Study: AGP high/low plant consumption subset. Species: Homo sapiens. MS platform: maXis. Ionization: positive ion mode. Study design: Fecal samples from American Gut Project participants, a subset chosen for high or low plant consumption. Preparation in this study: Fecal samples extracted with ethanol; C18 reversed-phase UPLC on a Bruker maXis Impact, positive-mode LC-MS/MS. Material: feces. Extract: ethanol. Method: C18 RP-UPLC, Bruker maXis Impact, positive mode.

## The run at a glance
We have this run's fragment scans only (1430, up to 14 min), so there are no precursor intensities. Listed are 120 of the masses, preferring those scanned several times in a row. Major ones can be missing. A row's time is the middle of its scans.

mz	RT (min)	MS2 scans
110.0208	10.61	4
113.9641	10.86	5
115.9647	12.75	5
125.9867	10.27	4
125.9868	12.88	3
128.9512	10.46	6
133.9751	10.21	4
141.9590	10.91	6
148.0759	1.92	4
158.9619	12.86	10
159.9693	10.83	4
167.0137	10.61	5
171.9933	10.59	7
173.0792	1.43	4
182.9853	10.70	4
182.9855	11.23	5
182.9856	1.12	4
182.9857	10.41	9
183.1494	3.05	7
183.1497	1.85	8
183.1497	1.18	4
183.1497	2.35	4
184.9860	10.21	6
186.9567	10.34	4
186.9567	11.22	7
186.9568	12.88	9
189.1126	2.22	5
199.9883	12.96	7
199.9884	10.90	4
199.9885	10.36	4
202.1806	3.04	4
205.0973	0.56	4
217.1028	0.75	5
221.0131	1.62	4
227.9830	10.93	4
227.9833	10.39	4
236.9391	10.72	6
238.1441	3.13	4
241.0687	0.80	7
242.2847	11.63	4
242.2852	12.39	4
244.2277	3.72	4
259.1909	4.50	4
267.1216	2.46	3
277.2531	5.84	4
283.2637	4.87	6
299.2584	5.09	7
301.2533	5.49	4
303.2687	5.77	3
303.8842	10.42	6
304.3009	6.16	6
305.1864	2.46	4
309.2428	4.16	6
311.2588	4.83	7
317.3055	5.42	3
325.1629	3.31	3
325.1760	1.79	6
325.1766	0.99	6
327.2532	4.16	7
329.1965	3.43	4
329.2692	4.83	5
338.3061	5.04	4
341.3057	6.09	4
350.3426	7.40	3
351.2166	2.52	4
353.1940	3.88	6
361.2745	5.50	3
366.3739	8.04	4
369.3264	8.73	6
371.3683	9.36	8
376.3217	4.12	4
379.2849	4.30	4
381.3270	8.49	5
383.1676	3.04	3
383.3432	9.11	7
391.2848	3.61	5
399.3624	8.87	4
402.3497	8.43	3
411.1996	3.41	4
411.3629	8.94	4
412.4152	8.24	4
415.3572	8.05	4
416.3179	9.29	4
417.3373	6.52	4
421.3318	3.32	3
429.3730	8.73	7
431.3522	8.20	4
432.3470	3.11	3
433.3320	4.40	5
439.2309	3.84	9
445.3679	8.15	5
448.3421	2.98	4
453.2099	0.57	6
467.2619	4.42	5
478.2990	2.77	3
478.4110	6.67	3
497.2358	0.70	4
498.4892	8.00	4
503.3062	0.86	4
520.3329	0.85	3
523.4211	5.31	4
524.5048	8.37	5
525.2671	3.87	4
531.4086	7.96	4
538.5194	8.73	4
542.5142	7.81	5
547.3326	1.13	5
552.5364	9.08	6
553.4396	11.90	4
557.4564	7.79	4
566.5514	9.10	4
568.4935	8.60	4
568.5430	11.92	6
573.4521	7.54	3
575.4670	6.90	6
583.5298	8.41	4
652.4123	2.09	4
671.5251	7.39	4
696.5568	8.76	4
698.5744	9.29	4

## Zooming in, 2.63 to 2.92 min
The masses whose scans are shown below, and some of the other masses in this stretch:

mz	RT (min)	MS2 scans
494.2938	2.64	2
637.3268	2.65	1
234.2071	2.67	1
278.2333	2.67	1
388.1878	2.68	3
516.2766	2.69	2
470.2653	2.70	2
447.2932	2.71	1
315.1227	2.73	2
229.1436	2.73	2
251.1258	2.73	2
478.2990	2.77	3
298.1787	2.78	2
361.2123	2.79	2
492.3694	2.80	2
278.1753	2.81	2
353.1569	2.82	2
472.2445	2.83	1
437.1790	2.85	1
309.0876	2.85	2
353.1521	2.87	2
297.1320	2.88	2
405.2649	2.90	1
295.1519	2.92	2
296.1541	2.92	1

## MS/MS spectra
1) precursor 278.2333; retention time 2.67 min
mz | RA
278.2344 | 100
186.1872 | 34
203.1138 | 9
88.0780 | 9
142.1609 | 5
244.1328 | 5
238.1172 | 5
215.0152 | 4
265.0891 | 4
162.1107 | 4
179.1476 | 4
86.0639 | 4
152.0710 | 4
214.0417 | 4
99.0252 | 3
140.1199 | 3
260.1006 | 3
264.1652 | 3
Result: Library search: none. No confident formula.

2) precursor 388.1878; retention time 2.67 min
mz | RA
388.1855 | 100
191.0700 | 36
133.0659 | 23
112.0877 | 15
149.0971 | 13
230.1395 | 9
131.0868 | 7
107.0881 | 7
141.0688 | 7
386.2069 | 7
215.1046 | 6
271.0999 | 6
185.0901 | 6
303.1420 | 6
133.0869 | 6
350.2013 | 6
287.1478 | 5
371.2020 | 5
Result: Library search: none. No confident formula. Low-mass fragments fit 149.0971 C10H13O+, 133.0869 C6H13O3+, 112.0877 C5H10N3+. Commonly read as 133.0869 (polyethylene glycol unit), though other structures fit.

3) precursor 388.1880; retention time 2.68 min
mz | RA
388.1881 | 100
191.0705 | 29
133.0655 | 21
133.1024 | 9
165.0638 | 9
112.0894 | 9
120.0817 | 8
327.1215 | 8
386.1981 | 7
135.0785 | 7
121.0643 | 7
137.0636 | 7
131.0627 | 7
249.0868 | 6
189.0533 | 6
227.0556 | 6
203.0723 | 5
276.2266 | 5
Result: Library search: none. No confident formula. Low-mass fragments fit 120.0817 C8H10N+. Commonly read as 120.0817 (phenylalanine immonium), though other structures fit.

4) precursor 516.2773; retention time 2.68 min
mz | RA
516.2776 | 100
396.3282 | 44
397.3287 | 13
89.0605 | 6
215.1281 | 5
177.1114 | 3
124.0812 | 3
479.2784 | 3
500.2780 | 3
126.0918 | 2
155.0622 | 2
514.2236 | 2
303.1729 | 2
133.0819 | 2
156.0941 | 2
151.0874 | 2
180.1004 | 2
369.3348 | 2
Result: Ion formula probably C27H43NNaO5S+. Another ion of the same compound would help confirm this.

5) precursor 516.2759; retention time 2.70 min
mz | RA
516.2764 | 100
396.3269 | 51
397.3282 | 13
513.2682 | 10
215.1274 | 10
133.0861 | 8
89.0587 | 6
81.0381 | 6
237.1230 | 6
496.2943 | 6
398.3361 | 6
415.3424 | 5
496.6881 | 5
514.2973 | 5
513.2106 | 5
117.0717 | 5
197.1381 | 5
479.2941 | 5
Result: Ion formula probably C27H43NNaO5S+. Another ion of the same compound would help confirm this.

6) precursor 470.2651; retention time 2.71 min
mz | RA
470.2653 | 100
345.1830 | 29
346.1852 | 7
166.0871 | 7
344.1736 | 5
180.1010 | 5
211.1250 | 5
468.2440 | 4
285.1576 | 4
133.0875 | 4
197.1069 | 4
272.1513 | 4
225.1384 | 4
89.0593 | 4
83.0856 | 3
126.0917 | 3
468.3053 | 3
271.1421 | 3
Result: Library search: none. No confident formula. Low-mass fragments fit 166.0871 C9H12NO2+, 126.0917 C7H12NO+, 83.0856 C6H11+.

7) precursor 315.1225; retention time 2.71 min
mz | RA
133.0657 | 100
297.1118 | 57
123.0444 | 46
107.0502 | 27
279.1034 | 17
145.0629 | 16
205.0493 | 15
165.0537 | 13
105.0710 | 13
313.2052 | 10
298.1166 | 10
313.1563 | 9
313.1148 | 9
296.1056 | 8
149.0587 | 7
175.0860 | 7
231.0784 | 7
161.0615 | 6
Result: C18H19O5+; most likely C18H18O5 as [M+H]+. No structure assigned. A better scan would help confirm this. Confidence 0.76.
Candidates for C18H18O5 [M+H]+, with the chance of each: 5-Hydroxyenterolactone, O=C1OCC(Cc2cccc(O)c2)C1Cc1cc(O)cc(O)c1, p=15%; 6-Hydroxyenterolactone, O=C1OCC(Cc2cccc(O)c2)C1Cc1cc(O)ccc1O, p=13%; 4-Hydroxyenterolactone, O=C1OCC(Cc2cccc(O)c2)C1Cc1ccc(O)c(O)c1, p=11%; 2-Hydroxyenterolactone, O=C1OCC(Cc2cccc(O)c2)C1Cc1cccc(O)c1O, p=7%; 7-Hydroxyenterolactone, O=C1OCC(Cc2cccc(O)c2)C1C(O)c1cccc(O)c1, p=5%; none of these, p=49%
Assigned peaks: 279.1034: C18H15O3+ loss of 2 H2O; 133.0657: C9H9O+; 123.0444: C7H7O2+; 107.0502: C7H7O+; 105.0710: C8H9+

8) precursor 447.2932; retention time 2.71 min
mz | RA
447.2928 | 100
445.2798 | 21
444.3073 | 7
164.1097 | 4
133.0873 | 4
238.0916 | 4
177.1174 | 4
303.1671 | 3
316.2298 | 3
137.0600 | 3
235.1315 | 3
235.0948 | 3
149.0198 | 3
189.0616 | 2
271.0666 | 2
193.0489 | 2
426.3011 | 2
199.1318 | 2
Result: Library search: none. No confident formula.

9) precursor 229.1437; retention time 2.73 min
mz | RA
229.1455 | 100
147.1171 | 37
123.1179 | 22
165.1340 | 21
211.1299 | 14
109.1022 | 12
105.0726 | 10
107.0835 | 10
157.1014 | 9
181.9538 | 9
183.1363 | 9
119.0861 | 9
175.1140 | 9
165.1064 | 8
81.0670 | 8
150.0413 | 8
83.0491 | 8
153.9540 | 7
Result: The ion is C12H21O4+.

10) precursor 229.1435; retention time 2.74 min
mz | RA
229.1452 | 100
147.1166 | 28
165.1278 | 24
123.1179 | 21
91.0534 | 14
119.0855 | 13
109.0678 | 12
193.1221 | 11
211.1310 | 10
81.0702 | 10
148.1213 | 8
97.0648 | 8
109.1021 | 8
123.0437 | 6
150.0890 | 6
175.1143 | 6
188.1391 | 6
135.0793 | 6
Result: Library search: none. No confident formula. Precursor loses 2 H2O to 193.1221, CH2O2 + H2O to 165.1278. Low-mass fragments fit 165.1278 C11H17O+, 109.1021 C8H13+, 97.0648 C6H9O+, 81.0702 C6H9+.

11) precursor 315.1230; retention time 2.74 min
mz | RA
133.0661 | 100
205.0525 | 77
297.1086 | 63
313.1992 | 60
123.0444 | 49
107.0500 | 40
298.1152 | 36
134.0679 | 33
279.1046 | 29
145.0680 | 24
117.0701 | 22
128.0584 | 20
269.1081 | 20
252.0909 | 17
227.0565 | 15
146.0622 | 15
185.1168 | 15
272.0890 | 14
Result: C18H19O5+; most likely C18H18O5 as [M+H]+. No structure assigned.

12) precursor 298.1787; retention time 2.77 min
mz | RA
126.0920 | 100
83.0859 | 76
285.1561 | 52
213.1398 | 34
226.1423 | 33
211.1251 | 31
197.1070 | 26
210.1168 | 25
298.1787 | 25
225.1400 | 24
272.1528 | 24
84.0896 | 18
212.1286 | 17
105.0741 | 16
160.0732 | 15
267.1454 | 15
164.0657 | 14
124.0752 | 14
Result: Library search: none. No confident formula. Low-mass fragments fit 126.0920 C7H12NO+, 83.0859 C6H11+.

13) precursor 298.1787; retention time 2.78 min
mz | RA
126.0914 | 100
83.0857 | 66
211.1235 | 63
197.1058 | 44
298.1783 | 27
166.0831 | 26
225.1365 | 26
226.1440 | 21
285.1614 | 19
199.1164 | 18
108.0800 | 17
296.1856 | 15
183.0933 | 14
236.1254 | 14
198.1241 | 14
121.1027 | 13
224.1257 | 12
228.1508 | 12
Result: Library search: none. No confident formula. Low-mass fragments fit 126.0914 C7H12NO+, 83.0857 C6H11+.

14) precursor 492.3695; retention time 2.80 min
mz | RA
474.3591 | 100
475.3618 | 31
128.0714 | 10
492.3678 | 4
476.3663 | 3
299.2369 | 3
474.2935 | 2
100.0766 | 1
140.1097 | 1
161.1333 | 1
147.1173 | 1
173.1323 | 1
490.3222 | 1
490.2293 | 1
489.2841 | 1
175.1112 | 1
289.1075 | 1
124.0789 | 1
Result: C29H50NO5+; most likely C29H49NO5 as [M+H]+. No structure assigned. Confidence 0.91. Likely class: Steroids and steroid derivatives.
Assigned peaks: 492.3678: C29H50NO5+ (precursor); 474.3591: C29H48NO4+ loss of H2O; 128.0714: C6H10NO2+

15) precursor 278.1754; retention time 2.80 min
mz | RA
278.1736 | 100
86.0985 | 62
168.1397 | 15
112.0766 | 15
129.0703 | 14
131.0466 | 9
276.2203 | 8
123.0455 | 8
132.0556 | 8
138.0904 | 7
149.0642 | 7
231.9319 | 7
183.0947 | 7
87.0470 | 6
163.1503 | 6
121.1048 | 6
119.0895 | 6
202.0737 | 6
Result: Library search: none. No confident formula. Low-mass fragments fit 129.0703 C10H9+, 112.0766 C6H10NO+.

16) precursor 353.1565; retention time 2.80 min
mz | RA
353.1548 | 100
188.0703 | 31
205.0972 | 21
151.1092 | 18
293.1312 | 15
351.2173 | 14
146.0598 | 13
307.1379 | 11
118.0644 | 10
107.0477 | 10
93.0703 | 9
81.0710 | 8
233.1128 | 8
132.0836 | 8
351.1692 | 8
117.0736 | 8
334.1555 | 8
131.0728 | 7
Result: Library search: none. No confident formula. Low-mass fragments fit 93.0703 C7H9+.

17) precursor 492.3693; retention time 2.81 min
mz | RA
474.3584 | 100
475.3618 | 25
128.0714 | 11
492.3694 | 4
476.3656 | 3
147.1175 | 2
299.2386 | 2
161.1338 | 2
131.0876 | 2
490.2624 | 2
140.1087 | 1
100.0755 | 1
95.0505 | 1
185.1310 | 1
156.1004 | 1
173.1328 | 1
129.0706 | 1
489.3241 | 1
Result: C29H50NO5+; most likely C29H49NO5 as [M+H]+. No structure assigned. Confidence 0.91.
Assigned peaks: 492.3694: C29H50NO5+ (precursor); 474.3584: C29H48NO4+ loss of H2O; 128.0714: C6H10NO2+

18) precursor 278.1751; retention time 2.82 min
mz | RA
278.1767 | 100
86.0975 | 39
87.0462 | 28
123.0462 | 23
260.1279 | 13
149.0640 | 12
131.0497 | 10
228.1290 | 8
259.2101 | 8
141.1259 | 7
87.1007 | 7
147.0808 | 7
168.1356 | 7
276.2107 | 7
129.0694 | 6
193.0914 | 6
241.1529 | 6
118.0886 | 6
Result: The ion is C16H24NO3+.

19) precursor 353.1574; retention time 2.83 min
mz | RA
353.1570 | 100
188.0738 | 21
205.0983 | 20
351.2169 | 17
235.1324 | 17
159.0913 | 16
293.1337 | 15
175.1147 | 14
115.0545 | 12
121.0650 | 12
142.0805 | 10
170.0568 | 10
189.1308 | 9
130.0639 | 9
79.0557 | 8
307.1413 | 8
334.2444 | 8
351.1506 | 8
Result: Ion formula probably C16H26NaO7+. A better scan would help confirm this.

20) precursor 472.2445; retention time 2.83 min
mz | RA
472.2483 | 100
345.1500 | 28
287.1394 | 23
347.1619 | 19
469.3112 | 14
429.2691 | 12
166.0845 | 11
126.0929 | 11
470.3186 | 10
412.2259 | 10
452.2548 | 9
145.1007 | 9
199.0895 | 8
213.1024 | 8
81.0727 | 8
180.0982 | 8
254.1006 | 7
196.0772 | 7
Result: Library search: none. No confident formula.

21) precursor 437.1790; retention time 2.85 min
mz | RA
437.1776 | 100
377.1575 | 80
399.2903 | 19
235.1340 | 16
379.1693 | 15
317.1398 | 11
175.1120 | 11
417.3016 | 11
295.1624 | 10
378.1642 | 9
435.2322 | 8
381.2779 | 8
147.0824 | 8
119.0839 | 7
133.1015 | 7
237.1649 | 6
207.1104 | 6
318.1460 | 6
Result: Ion formula probably C20H30NaO9+. Confidence 0.85.
Assigned peaks: 437.1776: C20H30NaO9+ (precursor); 377.1575: C18H26NaO7+ loss of C2H4O2; 317.1398: C18H21O5+; 237.1649: C18H21+; 235.1340: C14H19O3+; 175.1120: C12H15O+; 133.1015: C10H13+

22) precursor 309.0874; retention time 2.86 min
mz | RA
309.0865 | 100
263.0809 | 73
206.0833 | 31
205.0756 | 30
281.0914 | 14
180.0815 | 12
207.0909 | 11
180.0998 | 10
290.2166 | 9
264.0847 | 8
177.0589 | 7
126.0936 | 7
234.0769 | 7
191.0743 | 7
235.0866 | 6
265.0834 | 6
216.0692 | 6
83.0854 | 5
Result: Ion formula probably C17H13N2O4+. This spectrum alone may not be enough to confirm it.

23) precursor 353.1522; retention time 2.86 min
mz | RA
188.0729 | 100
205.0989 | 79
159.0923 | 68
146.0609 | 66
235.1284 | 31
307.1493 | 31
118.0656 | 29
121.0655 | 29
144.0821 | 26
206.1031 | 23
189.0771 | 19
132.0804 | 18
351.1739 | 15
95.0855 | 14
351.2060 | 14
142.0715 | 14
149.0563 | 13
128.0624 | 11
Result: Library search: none. No confident formula. Low-mass fragments fit 159.0923 C10H11N2+, 121.0655 C8H9O+, 118.0656 C8H8N+, 95.0855 C7H11+. Commonly read as 159.0923 (tryptophan immonium), though other structures fit.

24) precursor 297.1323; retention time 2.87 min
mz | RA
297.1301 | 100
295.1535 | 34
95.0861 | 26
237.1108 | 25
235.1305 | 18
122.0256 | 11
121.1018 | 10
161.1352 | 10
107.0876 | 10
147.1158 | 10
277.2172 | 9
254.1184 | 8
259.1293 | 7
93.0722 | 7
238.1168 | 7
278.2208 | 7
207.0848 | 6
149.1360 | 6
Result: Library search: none. No confident formula. Precursor loses C2H4O2 to 237.1108. Low-mass fragments fit 121.1018 C9H13+, 95.0861 C7H11+.

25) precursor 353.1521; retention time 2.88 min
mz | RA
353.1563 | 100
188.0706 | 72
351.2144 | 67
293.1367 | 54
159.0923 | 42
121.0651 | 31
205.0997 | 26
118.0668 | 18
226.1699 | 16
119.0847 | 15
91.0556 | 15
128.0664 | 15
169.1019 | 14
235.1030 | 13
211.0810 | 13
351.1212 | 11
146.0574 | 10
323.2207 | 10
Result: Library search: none. No confident formula. Low-mass fragments fit 169.1019 C13H13+, 159.0923 C10H11N2+, 121.0651 C8H9O+. Commonly read as 159.0923 (tryptophan immonium), though other structures fit.

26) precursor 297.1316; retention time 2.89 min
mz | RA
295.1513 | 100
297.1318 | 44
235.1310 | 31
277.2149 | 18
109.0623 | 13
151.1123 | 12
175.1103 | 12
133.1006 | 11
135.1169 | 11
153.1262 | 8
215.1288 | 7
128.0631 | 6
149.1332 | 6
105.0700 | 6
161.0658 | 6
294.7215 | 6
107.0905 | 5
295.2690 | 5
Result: The ion is C13H22NaO6+. A better scan would help confirm this.

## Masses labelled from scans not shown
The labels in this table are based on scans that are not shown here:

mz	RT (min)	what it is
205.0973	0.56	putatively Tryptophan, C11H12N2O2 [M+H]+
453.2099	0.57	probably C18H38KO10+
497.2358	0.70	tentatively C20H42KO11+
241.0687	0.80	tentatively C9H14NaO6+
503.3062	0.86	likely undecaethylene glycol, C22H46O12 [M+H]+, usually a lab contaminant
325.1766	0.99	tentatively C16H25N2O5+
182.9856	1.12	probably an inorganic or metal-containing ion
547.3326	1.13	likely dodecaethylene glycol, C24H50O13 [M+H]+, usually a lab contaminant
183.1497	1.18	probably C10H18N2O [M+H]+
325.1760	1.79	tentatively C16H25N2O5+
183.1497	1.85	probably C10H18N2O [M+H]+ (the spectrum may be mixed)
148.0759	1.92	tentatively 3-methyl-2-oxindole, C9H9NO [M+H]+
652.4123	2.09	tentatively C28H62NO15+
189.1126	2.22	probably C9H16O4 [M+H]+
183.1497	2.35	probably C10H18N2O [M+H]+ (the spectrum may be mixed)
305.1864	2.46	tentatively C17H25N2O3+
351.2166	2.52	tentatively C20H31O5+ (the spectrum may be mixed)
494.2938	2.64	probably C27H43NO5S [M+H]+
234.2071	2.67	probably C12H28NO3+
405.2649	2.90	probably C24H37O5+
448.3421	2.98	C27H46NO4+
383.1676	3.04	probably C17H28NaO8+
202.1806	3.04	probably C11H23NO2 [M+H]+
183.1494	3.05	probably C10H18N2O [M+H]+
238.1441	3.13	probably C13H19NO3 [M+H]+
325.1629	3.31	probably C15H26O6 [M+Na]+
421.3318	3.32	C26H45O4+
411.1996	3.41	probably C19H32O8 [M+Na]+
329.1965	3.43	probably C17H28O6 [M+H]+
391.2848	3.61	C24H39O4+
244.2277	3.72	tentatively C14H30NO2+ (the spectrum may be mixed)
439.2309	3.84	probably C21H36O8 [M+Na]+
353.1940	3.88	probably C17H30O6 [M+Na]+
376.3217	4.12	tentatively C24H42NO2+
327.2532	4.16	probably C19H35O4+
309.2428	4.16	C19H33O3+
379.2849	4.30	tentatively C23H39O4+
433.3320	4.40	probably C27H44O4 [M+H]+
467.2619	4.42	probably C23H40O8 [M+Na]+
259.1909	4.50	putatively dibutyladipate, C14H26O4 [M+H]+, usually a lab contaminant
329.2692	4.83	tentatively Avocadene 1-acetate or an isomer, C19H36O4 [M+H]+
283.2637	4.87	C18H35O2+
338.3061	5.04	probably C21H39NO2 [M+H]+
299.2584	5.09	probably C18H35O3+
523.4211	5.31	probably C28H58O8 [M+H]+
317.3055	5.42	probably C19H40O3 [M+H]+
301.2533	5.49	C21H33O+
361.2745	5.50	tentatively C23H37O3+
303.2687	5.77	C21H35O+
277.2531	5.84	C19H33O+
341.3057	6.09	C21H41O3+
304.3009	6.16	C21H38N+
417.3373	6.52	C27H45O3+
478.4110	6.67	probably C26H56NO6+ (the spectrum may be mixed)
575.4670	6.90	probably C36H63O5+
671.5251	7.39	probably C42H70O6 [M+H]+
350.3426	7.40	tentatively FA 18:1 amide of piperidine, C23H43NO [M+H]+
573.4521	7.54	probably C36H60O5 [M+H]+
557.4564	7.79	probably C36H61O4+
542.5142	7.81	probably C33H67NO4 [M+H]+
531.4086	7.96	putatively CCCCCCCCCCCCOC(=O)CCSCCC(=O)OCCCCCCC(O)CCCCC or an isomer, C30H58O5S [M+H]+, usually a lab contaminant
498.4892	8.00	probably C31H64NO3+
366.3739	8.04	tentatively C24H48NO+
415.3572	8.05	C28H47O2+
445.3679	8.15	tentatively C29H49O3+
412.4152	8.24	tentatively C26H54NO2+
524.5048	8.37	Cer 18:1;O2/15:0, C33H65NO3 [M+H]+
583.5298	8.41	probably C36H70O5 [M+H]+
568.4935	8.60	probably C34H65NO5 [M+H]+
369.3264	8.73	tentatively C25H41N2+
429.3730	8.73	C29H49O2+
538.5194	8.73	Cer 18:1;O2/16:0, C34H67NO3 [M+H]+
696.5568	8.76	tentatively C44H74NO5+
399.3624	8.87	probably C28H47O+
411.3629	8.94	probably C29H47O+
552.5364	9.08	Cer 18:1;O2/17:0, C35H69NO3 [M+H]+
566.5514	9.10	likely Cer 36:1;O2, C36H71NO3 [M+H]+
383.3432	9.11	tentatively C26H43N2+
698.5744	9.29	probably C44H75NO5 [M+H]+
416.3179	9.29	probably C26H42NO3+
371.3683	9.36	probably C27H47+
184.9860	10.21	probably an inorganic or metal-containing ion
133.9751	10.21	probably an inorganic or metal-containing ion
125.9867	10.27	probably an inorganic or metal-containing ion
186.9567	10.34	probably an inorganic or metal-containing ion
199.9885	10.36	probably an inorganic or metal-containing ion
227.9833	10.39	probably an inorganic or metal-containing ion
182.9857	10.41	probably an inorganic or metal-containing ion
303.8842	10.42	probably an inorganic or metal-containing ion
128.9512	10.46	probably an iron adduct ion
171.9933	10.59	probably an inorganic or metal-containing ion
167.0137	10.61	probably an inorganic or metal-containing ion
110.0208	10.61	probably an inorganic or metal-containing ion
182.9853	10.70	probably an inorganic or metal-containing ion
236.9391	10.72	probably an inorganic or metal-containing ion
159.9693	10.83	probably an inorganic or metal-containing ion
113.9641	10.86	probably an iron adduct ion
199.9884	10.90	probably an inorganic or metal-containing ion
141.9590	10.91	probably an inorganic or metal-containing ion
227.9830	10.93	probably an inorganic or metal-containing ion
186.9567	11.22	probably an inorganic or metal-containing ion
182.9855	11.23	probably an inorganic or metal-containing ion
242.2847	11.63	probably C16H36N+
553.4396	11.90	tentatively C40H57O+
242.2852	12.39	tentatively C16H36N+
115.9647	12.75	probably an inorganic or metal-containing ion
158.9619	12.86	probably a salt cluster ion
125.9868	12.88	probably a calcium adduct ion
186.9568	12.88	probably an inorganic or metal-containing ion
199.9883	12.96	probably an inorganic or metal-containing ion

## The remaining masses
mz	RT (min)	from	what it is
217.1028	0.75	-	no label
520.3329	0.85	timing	probably [M+NH4]+ of the molecule that gives 503.3062 (likely undecaethylene glycol), usually a lab contaminant
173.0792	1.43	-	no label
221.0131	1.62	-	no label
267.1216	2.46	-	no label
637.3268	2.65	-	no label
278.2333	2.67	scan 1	no label
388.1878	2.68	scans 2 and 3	no label
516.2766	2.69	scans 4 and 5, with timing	probably [M+Na]+ of the molecule that gives 494.2938 (C27H43NO5S)
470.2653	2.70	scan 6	no label
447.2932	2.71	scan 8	no label
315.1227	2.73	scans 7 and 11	probably C18H18O5 [M+H]+
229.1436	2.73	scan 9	probably C12H21O4+
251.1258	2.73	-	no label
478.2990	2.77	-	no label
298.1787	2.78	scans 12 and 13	no label
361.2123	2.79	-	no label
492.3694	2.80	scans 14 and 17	probably C29H49NO5 [M+H]+
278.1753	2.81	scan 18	probably C16H24NO3+
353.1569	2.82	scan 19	tentatively C16H26NaO7+
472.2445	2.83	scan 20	no label
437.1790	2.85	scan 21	tentatively C20H30NaO9+
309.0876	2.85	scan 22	tentatively C17H13N2O4+
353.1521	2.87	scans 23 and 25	no label
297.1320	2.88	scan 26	probably C13H22NaO6+
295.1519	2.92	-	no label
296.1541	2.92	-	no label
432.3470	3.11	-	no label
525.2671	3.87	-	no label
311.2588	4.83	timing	probably [M+H-H2O]+ of the molecule that gives 329.2692 (tentatively Avocadene 1-acetate or an isomer)
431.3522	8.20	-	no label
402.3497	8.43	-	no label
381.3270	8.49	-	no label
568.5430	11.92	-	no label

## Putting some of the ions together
- At 0.86 min, 2 masses probably come from one molecule, likely undecaethylene glycol (C22H46O12), usually a lab contaminant: 503.3062 [M+H]+ and 520.3329 [M+NH4]+.
- At 2.64 min, 2 masses probably come from one molecule, C27H43NO5S: 494.2938 [M+H]+ and 516.2766 [M+Na]+.
- At 4.83 min, 2 masses probably come from one molecule, tentatively Avocadene 1-acetate or an isomer (C19H36O4): 329.2692 [M+H]+ and 311.2588 [M+H-H2O]+.